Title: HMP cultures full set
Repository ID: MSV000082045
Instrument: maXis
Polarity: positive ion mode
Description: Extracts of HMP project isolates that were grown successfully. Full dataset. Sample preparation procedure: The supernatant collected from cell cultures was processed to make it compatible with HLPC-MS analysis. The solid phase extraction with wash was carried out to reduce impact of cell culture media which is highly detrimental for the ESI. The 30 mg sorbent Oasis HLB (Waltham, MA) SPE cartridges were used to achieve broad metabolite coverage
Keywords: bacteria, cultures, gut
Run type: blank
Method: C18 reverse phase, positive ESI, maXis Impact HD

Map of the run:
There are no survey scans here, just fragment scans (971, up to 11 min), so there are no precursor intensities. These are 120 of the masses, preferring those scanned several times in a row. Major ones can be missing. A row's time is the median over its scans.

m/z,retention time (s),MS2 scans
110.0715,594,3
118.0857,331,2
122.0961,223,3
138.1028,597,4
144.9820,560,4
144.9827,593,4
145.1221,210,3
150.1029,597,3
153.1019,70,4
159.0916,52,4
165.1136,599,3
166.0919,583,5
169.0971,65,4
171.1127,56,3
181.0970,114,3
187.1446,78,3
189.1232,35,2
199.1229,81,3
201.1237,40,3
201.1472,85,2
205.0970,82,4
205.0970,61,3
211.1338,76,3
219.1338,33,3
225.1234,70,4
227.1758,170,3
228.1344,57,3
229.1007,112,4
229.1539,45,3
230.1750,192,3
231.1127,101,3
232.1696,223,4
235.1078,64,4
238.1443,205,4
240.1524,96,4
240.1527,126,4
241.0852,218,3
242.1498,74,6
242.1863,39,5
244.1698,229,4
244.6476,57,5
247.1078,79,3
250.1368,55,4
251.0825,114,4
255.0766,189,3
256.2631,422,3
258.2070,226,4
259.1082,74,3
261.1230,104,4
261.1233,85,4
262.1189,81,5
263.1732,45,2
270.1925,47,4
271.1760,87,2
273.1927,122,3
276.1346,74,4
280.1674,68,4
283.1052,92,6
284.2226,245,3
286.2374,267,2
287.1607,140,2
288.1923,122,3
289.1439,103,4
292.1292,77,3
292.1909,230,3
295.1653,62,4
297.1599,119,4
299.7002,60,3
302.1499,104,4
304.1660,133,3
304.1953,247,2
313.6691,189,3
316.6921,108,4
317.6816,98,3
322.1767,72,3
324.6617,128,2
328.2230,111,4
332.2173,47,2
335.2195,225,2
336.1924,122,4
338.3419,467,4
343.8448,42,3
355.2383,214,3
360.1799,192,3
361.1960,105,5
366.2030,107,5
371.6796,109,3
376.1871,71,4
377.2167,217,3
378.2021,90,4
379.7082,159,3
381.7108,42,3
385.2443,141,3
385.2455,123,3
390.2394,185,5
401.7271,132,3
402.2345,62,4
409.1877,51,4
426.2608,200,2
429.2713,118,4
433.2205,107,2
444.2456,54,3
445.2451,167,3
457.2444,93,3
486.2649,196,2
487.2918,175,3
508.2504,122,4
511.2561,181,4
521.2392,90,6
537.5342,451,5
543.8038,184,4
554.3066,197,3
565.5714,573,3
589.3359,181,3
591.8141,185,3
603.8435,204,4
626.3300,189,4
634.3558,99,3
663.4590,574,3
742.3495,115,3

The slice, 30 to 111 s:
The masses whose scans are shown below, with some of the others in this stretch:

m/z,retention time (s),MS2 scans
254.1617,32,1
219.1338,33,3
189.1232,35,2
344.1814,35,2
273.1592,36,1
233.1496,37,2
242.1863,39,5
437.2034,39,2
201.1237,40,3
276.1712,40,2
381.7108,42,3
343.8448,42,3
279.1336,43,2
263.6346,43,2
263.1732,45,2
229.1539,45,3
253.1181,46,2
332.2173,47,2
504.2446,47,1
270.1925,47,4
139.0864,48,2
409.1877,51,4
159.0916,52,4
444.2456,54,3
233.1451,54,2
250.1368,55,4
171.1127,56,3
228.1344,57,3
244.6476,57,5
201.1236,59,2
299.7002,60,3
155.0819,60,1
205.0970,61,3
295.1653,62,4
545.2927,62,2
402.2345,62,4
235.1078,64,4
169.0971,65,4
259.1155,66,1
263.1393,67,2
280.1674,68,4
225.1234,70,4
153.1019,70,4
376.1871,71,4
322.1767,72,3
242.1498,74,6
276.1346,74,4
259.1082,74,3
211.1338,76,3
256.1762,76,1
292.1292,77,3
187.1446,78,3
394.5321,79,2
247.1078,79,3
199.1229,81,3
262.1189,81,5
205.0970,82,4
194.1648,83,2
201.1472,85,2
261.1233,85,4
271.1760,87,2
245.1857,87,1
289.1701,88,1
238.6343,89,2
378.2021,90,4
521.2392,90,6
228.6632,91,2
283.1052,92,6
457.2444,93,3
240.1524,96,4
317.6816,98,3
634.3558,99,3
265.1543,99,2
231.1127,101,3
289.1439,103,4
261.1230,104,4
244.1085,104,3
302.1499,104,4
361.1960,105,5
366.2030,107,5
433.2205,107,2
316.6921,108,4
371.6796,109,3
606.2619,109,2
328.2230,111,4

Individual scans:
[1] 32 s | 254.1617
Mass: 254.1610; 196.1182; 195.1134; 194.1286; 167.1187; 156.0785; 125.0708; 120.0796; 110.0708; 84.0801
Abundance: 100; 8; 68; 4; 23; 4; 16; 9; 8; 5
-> Tentatively Verpacamide A, NC(N)=NCCCC1NC(=O)C2CCCN2C1=O or a related isomer (C11H19N5O2, [M+H]+).
Annotated peaks: 254.1610 = C11H20N5O2+ precursor; 195.1134 = C10H15N2O2+ (CH5N3 lost); 194.1286 = C10H16N3O+ (CH4N2O lost); 125.0708 = C6H9N2O+; 110.0708 = C5H8N3+; 84.0801 = C5H10N+

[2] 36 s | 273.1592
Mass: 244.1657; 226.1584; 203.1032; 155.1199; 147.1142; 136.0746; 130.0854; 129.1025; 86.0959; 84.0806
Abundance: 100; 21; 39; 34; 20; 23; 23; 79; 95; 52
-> Best ion formula, uncertain: C16H21N2O2+.

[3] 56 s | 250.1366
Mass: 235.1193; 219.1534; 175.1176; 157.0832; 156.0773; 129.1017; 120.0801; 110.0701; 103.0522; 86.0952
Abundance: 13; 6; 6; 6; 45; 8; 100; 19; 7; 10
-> Small ions: 110.0701 C5H8N3+.

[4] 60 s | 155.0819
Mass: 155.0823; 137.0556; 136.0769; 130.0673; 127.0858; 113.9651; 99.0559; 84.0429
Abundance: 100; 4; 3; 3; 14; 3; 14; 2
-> Ion formula C7H11N2O2+; adduct and structure open. A better scan would help confirm this.
Annotated peaks: 155.0823 = C7H11N2O2+ precursor; 127.0858 = C6H11N2O+ (CO lost); 99.0559 = C4H7N2O+ (C3H4O lost)

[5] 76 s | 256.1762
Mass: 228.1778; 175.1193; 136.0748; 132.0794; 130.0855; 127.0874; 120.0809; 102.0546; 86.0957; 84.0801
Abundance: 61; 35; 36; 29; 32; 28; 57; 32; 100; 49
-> Small ions: 86.0957 C5H12N+, 84.0801 C5H10N+.

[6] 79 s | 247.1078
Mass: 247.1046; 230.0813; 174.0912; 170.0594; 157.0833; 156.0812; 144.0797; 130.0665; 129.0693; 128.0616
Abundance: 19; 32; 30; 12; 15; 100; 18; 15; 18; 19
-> C13H15N2O3+; most likely C13H14N2O3 as [M+H]+. No structure assigned.
Annotated peaks: 247.1046 = C13H15N2O3+ precursor; 230.0813 = C13H12NO3+ (NH3 lost); 174.0912 = C11H12NO+ (C2H3NO2 lost); 170.0594 = C11H8NO+ (C2H7NO2 lost); 156.0812 = C11H10N+ (C2H5NO3 lost); 144.0797 = C10H10N+; 129.0693 = C10H9+; 128.0616 = C10H8+•
Ranked candidates for C13H14N2O3 [M+H]+: O=C(O)C1Cc2c([nH]c3ccccc23)C(CO)N1 (0.43); 2-amino-5-(1H-indol-3-yl)-4-oxopentanoic acid, NC(CC(=O)Cc1c[nH]c2ccccc12)C(=O)O (0.04); something else (0.53)

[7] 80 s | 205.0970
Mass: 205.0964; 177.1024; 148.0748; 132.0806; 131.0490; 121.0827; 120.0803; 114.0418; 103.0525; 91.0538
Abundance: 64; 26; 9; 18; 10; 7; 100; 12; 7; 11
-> Ion formula C11H13N2O2+; adduct and structure open.
Annotated peaks: 205.0964 = C11H13N2O2+ precursor; 177.1024 = C10H13N2O+ (CO lost); 148.0748 = C9H10NO+ (C2H3NO lost); 132.0806 = C9H10N+ (C2H3NO2 lost); 131.0490 = C9H7O+ (C2H6N2O lost); 91.0538 = C7H7+

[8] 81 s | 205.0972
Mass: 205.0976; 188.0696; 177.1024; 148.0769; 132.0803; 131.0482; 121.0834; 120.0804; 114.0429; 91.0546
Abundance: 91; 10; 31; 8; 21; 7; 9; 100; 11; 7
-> Ion formula C11H13N2O2+; adduct and structure open.
Annotated peaks: 205.0976 = C11H13N2O2+ precursor; 188.0696 = C11H10NO2+ (NH3 lost); 177.1024 = C10H13N2O+ (CO lost); 132.0803 = C9H10N+ (C2H3NO2 lost); 131.0482 = C9H7O+ (C2H6N2O lost); 91.0546 = C7H7+

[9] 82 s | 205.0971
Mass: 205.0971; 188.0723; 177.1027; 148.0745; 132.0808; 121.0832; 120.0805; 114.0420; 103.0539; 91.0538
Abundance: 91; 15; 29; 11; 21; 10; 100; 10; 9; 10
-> Ion formula C11H13N2O2+; adduct and structure open.
Annotated peaks: 205.0971 = C11H13N2O2+ precursor; 177.1027 = C10H13N2O+ (CO lost); 148.0745 = C9H10NO+ (C2H3NO lost); 132.0808 = C9H10N+ (C2H3NO2 lost); 103.0539 = C8H7+; 91.0538 = C7H7+

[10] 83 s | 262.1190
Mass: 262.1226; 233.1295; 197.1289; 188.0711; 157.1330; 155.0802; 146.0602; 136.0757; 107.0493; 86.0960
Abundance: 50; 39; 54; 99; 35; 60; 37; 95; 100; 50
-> C13H16N3O3+; most likely C13H15N3O3 as [M+H]+. No structure assigned.
Annotated peaks: 188.0711 = C11H10NO2+ (C2H6N2O lost); 155.0802 = C7H11N2O2+; 146.0602 = C9H8NO+; 136.0757 = C8H10NO+; 107.0493 = C7H7O+; 86.0960 = C5H12N+
Ranked candidates for C13H15N3O3 [M+H]+: Glycyl-tryptophan, NCC(=O)NC(Cc1c[nH]c2ccccc12)C(=O)O (0.50); something else (0.50)

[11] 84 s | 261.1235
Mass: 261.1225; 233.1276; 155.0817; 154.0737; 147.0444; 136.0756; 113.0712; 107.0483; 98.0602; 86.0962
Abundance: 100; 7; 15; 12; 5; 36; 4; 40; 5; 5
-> Level 3: C14H16N2O3 | [M+H]+ | cyclo(tyrosyl-prolyl) or isomer | O=C1C(Cc2ccc(O)cc2)N=C(O)C2CCCN12.
Annotated peaks: 261.1225 = C14H17N2O3+ precursor; 233.1276 = C13H17N2O2+ (CO lost); 155.0817 = C7H11N2O2+; 154.0737 = C7H10N2O2+•; 147.0444 = C9H7O2+; 136.0756 = C8H10NO+; 113.0712 = C5H9N2O+; 107.0483 = C7H7O+; 98.0602 = C5H8NO+

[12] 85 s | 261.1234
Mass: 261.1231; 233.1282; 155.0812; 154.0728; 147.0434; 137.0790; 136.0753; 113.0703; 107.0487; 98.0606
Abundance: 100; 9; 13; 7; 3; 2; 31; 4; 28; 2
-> C14H16N2O3, [M+H]+: cyclo(tyrosyl-prolyl) or an isomer (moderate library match). c1(O)ccc(CC2N=C(O)C3CCCN3C2=O)cc1.
Annotated peaks: 261.1231 = C14H17N2O3+ precursor; 233.1282 = C13H17N2O2+ (CO lost); 155.0812 = C7H11N2O2+; 154.0728 = C7H10N2O2+•; 147.0434 = C9H7O2+; 136.0753 = C8H10NO+; 113.0703 = C5H9N2O+; 107.0487 = C7H7O+; 98.0606 = C5H8NO+

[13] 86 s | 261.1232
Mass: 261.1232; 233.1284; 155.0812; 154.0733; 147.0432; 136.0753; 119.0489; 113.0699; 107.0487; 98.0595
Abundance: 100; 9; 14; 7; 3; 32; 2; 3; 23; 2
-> cyclo(tyrosyl-prolyl), C14H16N2O3, [M+H]+, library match (level 2). SMILES O=C1C(Cc2ccc(O)cc2)N=C(O)C2CCCN12.
Annotated peaks: 261.1232 = C14H17N2O3+ precursor; 233.1284 = C13H17N2O2+ (CO lost); 155.0812 = C7H11N2O2+ from *C1N=C(O)C2CCCN2C1=O; 154.0733 = C7H10N2O2+•; 147.0432 = C9H7O2+; 136.0753 = C8H10NO+ tyrosine immonium; 119.0489 = C8H7O+; 113.0699 = C5H9N2O+; 107.0487 = C7H7O+ hydroxybenzyl; 98.0595 = C5H8NO+

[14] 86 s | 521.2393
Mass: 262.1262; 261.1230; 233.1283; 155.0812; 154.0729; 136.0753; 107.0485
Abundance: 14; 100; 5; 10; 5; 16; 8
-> Ion formula C28H33N4O6+; adduct and structure open. Likely class: Carboxylic acids and derivatives.
Annotated peaks: 261.1230 = C14H17N2O3+; 233.1283 = C13H17N2O2+; 155.0812 = C7H11N2O2+; 136.0753 = C8H10NO+; 107.0485 = C7H7O+

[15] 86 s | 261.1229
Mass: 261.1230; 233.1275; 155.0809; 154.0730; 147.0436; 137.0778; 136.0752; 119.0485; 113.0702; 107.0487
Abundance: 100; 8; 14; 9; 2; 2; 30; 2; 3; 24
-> Neutral formula C14H16N2O3 ([M+H]+); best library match cyclo(tyrosyl-prolyl), SMILES O=C1C(Cc2ccc(O)cc2)N=C(O)C2CCCN12.
Annotated peaks: 261.1230 = C14H17N2O3+ precursor; 233.1275 = C13H17N2O2+ (CO lost); 155.0809 = C7H11N2O2+ from *C1N=C(O)C2CCCN2C1=O; 154.0730 = C7H10N2O2+•; 147.0436 = C9H7O2+; 136.0752 = C8H10NO+ tyrosine immonium; 119.0485 = C8H7O+; 113.0702 = C5H9N2O+; 107.0487 = C7H7O+ hydroxybenzyl

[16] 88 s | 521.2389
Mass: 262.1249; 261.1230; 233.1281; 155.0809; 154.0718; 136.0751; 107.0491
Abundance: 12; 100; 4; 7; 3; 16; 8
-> Ion formula C28H33N4O6+; adduct and structure open.
Annotated peaks: 261.1230 = C14H17N2O3+; 233.1281 = C13H17N2O2+; 155.0809 = C7H11N2O2+; 136.0751 = C8H10NO+; 107.0491 = C7H7O+

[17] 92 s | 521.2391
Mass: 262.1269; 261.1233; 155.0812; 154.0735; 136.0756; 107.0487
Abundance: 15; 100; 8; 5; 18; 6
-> Ion formula C28H33N4O6+; adduct and structure open. Likely class: Carboxylic acids and derivatives.
Annotated peaks: 261.1233 = C14H17N2O3+; 155.0812 = C7H11N2O2+; 136.0756 = C8H10NO+; 107.0487 = C7H7O+

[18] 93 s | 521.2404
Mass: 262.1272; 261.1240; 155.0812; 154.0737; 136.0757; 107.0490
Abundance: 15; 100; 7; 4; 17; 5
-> Ion formula C28H33N4O6+; adduct and structure open. Likely class: Carboxylic acids and derivatives.
Annotated peaks: 261.1240 = C14H17N2O3+; 155.0812 = C7H11N2O2+; 136.0757 = C8H10NO+; 107.0490 = C7H7O+

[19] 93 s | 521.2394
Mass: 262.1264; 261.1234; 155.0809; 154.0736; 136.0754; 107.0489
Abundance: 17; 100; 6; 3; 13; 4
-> Ion formula C28H33N4O6+; adduct and structure open.
Annotated peaks: 261.1234 = C14H17N2O3+; 155.0809 = C7H11N2O2+; 136.0754 = C8H10NO+; 107.0489 = C7H7O+

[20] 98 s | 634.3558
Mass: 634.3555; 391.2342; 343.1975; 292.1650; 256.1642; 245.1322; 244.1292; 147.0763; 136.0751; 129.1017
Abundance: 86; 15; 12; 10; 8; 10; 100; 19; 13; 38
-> C30H48N7O8+; most likely C30H47N7O8 as [M+H]+. No structure assigned. Likely class: Carboxylic acids and derivatives.
Annotated peaks: 634.3555 = C30H48N7O8+ precursor; 391.2342 = C20H31N4O4+; 343.1975 = C15H27N4O5+; 292.1650 = C15H22N3O3+; 256.1642 = C12H22N3O3+; 147.0763 = C5H11N2O3+; 136.0751 = C8H10NO+; 129.1017 = C6H13N2O+
Ranked candidates for C30H47N7O8 [M+H]+: CC(C)C(NC(=O)C(CCCCN)NC(=O)C(N)Cc1ccc(O)cc1)C(=O)N1CCCC1C(=O)NC(CCC(N)=O)C(=O)O (in silico) (0.21); CC(C)C(NC(=O)C(Cc1ccc(O)cc1)NC(=O)C(N)CCCCN)C(=O)N1CCCC1C(=O)NC(CCC(N)=O)C(=O)O (in silico) (0.04); something else (0.75)

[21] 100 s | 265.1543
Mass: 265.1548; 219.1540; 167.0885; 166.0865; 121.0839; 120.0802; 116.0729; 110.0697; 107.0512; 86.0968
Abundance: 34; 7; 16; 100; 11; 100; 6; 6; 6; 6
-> C14H21N2O3+; most likely C14H20N2O3 as [M+H]+. No structure assigned. A better scan would help confirm this.
Annotated peaks: 265.1548 = C14H21N2O3+ precursor; 166.0865 = C9H12NO2+ (C5H9NO lost); 86.0968 = C5H12N+
Ranked candidates for C14H20N2O3 [M+H]+: 2-(5-aminopentanoylamino)-3-phenylpropanoic acid, NCCCCC(=O)NC(Cc1ccccc1)C(=O)O (0.17); Valylphenylalanine, CC(C)C(N)C(=O)NC(Cc1ccccc1)C(=O)O (0.04); Phenamide, CC(C)(N)CC(=O)NC(Cc1ccccc1)C(=O)O (0.03); something else (0.76)

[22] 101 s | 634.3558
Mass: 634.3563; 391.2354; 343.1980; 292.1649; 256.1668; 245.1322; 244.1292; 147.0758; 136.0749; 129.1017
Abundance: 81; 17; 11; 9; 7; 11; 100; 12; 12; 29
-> C30H48N7O8+; most likely C30H47N7O8 as [M+H]+. No structure assigned.
Annotated peaks: 634.3563 = C30H48N7O8+ precursor; 292.1649 = C15H22N3O3+; 147.0758 = C5H11N2O3+; 136.0749 = C8H10NO+; 129.1017 = C6H13N2O+
Ranked candidates for C30H47N7O8 [M+H]+: CC(C)C(NC(=O)C(CCCCN)NC(=O)C(N)Cc1ccc(O)cc1)C(=O)N1CCCC1C(=O)NC(CCC(N)=O)C(=O)O (in silico) (0.21); CC(C)C(NC(=O)C(Cc1ccc(O)cc1)NC(=O)C(N)CCCCN)C(=O)N1CCCC1C(=O)NC(CCC(N)=O)C(=O)O (in silico) (0.04); something else (0.75)

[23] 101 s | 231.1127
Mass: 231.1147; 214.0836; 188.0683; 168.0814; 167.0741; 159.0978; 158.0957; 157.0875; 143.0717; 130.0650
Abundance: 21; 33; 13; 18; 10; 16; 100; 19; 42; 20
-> [M+H]+ of C13H14N2O2; best candidate, uncertain: Tetrahydroharman-3-carboxylic acid, CC1NC(C(=O)O)Cc2c1[nH]c1ccccc21. Likely class: Harmala alkaloids. A better scan would help confirm this.
Annotated peaks: 231.1147 = C13H15N2O2+ precursor; 158.0957 = C11H12N+ (C2H3NO2 lost); 157.0875 = C11H11N+•; 143.0717 = C10H9N+•; 130.0650 = C9H8N+
Ranked candidates for C13H14N2O2 [M+H]+: Tetrahydroharman-3-carboxylic acid, CC1NC(C(=O)O)Cc2c1[nH]c1ccccc21 (0.70); something else (0.30)

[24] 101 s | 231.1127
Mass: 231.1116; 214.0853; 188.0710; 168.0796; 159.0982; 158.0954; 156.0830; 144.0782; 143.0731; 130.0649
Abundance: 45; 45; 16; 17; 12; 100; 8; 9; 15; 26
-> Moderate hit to Tetrahydroharman-3-carboxylic acid, c1cccc2c3c([nH]c12)C(C)NC(C(=O)O)C3; C13H14N2O2 as [M+H]+. The formula is firmer than the structure.
Annotated peaks: 231.1116 = C13H15N2O2+ precursor; 214.0853 = C13H12NO2+ (NH3 lost); 188.0710 = C11H10NO2+ (C2H5N lost); 168.0796 = C12H10N+ (CH5NO2 lost); 158.0954 = C11H12N+ (C2H3NO2 lost); 143.0731 = C10H9N+•; 130.0649 = C9H8N+

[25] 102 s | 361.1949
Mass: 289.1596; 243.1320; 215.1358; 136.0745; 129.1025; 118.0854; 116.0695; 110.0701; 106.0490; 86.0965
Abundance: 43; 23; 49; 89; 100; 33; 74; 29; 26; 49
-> Precursor loses C6H10O4 to 215.1358. Small ions: 129.1025 C6H13N2O+, 118.0854 C5H12NO2+, 116.0695 C5H10NO2+, 106.0490 C3H8NO3+, 86.0965 C5H12N+.

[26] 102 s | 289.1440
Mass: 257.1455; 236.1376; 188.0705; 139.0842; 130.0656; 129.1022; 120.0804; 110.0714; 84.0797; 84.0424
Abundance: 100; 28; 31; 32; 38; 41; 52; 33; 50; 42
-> Small ions: 130.0656 C9H8N+, 129.1022 C6H13N2O+, 84.0797 C5H10N+.

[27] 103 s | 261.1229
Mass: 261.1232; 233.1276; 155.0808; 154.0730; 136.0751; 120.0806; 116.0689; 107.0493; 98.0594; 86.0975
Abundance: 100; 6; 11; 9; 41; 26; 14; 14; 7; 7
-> [M+H]+ of C14H16N2O3; probably cyclo(tyrosyl-prolyl), O=C1NC(Cc2ccc(O)cc2)C(=O)N2CCCC12 or a near isomer. Likely class: Carboxylic acids and derivatives.
Annotated peaks: 261.1232 = C14H17N2O3+ precursor; 233.1276 = C13H17N2O2+ (CO lost); 155.0808 = C7H11N2O2+; 154.0730 = C7H10N2O2+•; 136.0751 = C8H10NO+; 107.0493 = C7H7O+; 98.0594 = C5H8NO+

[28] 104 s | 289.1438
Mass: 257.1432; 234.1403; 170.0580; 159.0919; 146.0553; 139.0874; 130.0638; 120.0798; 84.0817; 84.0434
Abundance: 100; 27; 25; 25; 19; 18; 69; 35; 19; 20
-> Small ions: 84.0434 C4H6NO+.

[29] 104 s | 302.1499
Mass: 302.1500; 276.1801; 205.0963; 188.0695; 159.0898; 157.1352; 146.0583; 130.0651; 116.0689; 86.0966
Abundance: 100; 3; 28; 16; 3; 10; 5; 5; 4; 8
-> C16H20N3O3+; most likely C16H19N3O3 as [M+H]+. No structure assigned. A better scan would help confirm this.
Annotated peaks: 302.1500 = C16H20N3O3+ precursor; 205.0963 = C11H13N2O2+ (C5H7NO lost); 188.0695 = C11H10NO2+; 130.0651 = C9H8N+; 86.0966 = C5H12N+
Ranked candidates for C16H19N3O3 [M+H]+: prolyltryptophan, O=C(O)C(Cc1c[nH]c2ccccc12)NC(=O)C1CCCN1 (0.14); something else (0.86)

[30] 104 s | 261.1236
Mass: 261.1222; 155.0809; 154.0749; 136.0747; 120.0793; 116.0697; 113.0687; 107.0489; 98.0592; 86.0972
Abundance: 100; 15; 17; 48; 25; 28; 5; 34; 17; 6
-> Ion formula C14H17N2O3+; adduct and structure open.
Annotated peaks: 261.1222 = C14H17N2O3+ precursor; 155.0809 = C7H11N2O2+; 136.0747 = C8H10NO+; 116.0697 = C5H10NO2+; 107.0489 = C7H7O+; 98.0592 = C5H8NO+; 86.0972 = C5H12N+

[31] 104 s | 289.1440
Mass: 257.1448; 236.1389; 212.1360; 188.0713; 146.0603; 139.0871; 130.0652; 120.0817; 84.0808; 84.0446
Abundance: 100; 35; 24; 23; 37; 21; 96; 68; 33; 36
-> Small ions: 139.0871 C7H11N2O+, 130.0652 C9H8N+, 84.0808 C5H10N+, 84.0446 C4H6NO+.

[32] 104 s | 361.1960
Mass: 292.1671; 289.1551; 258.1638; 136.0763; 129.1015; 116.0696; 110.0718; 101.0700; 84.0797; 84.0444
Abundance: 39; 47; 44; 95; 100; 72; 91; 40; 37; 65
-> Small ions: 136.0763 C8H10NO+, 116.0696 C5H10NO2+, 101.0700 C4H9N2O+, 84.0797 C5H10N+, 84.0444 C4H6NO+. Tentative formulas, best first: C16H29N2O7+, score 0.09.

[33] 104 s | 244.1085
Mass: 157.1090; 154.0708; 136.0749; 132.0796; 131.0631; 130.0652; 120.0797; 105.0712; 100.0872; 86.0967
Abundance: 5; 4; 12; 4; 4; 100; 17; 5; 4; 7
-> C13H14N3O2+; most likely C13H13N3O2 as [M+H]+. No structure assigned.
Annotated peaks: 136.0749 = C8H10NO+; 130.0652 = C9H8N+

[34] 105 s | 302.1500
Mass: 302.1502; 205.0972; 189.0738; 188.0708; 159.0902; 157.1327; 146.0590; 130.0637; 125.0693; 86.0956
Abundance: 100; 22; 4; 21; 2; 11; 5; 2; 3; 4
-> Tentatively prolyltryptophan, O=C(O)C(Cc1c[nH]c2ccccc12)NC(=O)C1CCCN1 or a related isomer (C16H19N3O3, [M+H]+). Likely class: Carboxylic acids and derivatives.
Annotated peaks: 302.1502 = C16H20N3O3+ precursor; 205.0972 = C11H13N2O2+ (C5H7NO lost); 188.0708 = C11H10NO2+; 146.0590 = C9H8NO+; 86.0956 = C5H12N+
Ranked candidates for C16H19N3O3 [M+H]+: prolyltryptophan, O=C(O)C(Cc1c[nH]c2ccccc12)NC(=O)C1CCCN1 (0.41); something else (0.59)

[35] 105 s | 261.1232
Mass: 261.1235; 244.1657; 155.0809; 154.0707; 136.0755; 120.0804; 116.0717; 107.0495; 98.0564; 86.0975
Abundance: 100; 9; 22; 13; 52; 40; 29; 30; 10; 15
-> [M+H]+ of C14H16N2O3; probably cyclo(tyrosyl-prolyl), O=C1NC(Cc2ccc(O)cc2)C(=O)N2CCCC12 or a near isomer. Likely class: Carboxylic acids and derivatives.
Annotated peaks: 261.1235 = C14H17N2O3+ precursor; 155.0809 = C7H11N2O2+; 136.0755 = C8H10NO+; 107.0495 = C7H7O+

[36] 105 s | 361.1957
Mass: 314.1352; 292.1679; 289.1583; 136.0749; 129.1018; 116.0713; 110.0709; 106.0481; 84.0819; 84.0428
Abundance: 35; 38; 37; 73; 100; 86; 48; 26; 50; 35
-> Small ions: 110.0709 C5H8N3+.

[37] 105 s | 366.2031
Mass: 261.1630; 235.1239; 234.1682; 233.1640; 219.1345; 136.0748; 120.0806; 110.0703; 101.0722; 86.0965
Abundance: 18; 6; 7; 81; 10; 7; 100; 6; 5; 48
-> Tentatively Phe-Leu-Ser, CC(C)CC(NC(=O)C(N)Cc1ccccc1)C(=O)NC(CO)C(=O)O or a related isomer (C18H27N3O5, [M+H]+).
Annotated peaks: 233.1640 = C14H21N2O+; 219.1345 = C9H19N2O4+; 136.0748 = C8H10NO+; 110.0703 = C5H8N3+; 86.0965 = C5H12N+
Ranked candidates for C18H27N3O5 [M+H]+: Phe-Ile-Ser, CCC(C)C(NC(=O)C(N)Cc1ccccc1)C(=O)NC(CO)C(=O)O (0.17); Phe-Leu-Ser, CC(C)CC(NC(=O)C(N)Cc1ccccc1)C(=O)NC(CO)C(=O)O (0.17); Leu-Phe-Ser, CC(C)CC(N)C(=O)NC(Cc1ccccc1)C(=O)NC(CO)C(=O)O (0.03); something else (0.63)

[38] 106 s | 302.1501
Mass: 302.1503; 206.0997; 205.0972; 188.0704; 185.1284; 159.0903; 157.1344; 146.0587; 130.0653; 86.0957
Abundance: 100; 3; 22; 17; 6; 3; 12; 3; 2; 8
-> Tentatively prolyltryptophan, O=C(O)C(Cc1c[nH]c2ccccc12)NC(=O)C1CCCN1 or a related isomer (C16H19N3O3, [M+H]+). Likely class: Carboxylic acids and derivatives.
Annotated peaks: 302.1503 = C16H20N3O3+ precursor; 205.0972 = C11H13N2O2+ (C5H7NO lost); 188.0704 = C11H10NO2+; 159.0903 = C10H11N2+; 130.0653 = C9H8N+; 86.0957 = C5H12N+
Ranked candidates for C16H19N3O3 [M+H]+: prolyltryptophan, O=C(O)C(Cc1c[nH]c2ccccc12)NC(=O)C1CCCN1 (0.41); something else (0.59)

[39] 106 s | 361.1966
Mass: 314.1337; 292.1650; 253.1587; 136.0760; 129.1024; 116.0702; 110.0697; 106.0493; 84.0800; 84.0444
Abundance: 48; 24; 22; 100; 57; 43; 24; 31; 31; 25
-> Small ions: 136.0760 C8H10NO+, 129.1024 C6H13N2O+, 116.0702 C5H10NO2+, 106.0493 C3H8NO3+, 84.0800 C5H10N+, 84.0444 C4H6NO+. Tentative formulas, best first: C16H29N2O7+, score 0.24.

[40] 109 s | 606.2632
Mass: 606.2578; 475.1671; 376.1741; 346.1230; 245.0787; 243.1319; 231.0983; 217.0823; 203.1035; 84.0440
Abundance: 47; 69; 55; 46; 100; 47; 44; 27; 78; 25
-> C24H40N5O13+; most likely C24H39N5O13 as [M+H]+. No structure assigned.
Annotated peaks: 606.2578 = C24H40N5O13+ precursor; 475.1671 = C18H27N4O11+; 376.1741 = C20H26NO6+; 346.1230 = C13H20N3O8+; 245.0787 = C12H11N3O3+•; 231.0983 = C9H15N2O5+; 217.0823 = C8H13N2O5+; 84.0440 = C4H6NO+
Ranked candidates for C24H39N5O13 [M+H]+: CCC(C)C(NC(=O)C(CCC(=O)O)NC(=O)C(CC(=O)O)NC(=O)C(CCC(=O)O)NC(=O)C(N)C(C)O)C(=O)O (in silico) (0.06); CC(C)CC(NC(=O)C(CCC(=O)O)NC(=O)C(CC(=O)O)NC(=O)C(CCC(=O)O)NC(=O)C(N)C(C)O)C(=O)O (in silico) (0.04); something else (0.90)

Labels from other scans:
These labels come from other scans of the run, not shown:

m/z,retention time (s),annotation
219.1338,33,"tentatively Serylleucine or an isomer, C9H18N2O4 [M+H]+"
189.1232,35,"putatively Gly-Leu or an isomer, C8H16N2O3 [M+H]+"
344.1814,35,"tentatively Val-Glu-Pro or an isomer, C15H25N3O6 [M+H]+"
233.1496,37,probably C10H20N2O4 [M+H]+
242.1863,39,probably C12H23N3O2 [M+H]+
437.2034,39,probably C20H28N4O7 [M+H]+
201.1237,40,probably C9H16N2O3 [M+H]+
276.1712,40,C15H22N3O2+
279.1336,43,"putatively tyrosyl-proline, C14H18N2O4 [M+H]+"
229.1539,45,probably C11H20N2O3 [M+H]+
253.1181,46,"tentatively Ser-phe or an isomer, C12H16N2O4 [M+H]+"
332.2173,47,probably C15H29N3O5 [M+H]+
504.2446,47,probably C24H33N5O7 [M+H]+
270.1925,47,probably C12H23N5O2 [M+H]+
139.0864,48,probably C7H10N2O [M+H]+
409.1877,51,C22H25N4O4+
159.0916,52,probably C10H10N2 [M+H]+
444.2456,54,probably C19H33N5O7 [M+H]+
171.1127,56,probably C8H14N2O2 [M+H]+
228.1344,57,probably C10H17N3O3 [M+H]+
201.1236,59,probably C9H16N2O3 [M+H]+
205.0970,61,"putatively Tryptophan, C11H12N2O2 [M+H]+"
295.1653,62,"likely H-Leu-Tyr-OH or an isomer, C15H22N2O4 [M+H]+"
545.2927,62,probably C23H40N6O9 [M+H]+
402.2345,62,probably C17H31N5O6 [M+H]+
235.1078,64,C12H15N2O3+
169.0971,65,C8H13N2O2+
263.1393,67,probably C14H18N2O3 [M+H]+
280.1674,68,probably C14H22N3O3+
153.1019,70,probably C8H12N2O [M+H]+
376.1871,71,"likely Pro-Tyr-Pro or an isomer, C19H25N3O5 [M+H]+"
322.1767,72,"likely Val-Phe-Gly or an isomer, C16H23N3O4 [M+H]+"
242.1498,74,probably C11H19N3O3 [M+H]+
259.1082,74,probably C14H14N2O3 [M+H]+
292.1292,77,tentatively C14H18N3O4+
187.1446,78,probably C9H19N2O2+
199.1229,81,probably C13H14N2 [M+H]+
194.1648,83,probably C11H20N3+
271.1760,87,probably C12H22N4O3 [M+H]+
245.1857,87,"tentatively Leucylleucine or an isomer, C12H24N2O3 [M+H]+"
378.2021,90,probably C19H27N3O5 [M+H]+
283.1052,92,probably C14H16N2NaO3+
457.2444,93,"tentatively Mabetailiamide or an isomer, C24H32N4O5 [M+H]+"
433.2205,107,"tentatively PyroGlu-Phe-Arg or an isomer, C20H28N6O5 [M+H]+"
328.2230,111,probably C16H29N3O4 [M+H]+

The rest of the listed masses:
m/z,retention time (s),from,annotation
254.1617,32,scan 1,"tentatively Verpacamide A or an isomer, C11H19N5O2 [M+H]+"
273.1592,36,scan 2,tentatively C16H21N2O2+
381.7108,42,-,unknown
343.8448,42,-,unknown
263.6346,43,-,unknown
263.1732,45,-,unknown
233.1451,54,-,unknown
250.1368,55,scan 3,unknown
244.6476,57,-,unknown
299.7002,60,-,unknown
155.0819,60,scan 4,probably C7H11N2O2+
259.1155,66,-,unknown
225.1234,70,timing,probably [M+H-NH3]+ of the molecule that gives 242.1498 (C11H19N3O3)
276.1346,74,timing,probably [M+NH4]+ of the molecule that gives 259.1082 (C14H14N2O3)
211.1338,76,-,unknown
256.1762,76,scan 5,unknown
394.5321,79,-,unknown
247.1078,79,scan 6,probably C13H14N2O3 [M+H]+
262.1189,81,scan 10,probably C13H15N3O3 [M+H]+
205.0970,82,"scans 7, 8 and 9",C11H13N2O2+
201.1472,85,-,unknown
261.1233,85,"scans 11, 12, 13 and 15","putatively cyclo(tyrosyl-prolyl), C14H16N2O3 [M+H]+"
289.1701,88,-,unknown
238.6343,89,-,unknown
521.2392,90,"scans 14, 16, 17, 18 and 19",C28H33N4O6+
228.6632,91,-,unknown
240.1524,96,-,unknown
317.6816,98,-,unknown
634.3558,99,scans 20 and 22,probably C30H47N7O8 [M+H]+
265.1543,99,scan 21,probably C14H20N2O3 [M+H]+
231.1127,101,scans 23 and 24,"tentatively Tetrahydroharman-3-carboxylic acid, C13H14N2O2 [M+H]+"
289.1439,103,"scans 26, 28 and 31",unknown
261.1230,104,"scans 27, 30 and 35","likely cyclo(tyrosyl-prolyl) or an isomer, C14H16N2O3 [M+H]+"
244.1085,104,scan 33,probably C13H13N3O2 [M+H]+
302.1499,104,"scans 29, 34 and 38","tentatively prolyltryptophan or an isomer, C16H19N3O3 [M+H]+"
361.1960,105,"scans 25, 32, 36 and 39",unknown
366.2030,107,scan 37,"tentatively Phe-Leu-Ser or an isomer, C18H27N3O5 [M+H]+"
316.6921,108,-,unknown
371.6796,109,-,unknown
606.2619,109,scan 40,probably C24H39N5O13 [M+H]+

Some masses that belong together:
- At 74 s, 2 masses probably come from one molecule, C11H19N3O3: 242.1498 [M+H]+ and 225.1234 [M+H-NH3]+.
- At 74 s, 2 masses probably come from one molecule, C14H14N2O3: 259.1082 [M+H]+ and 276.1346 [M+NH4]+.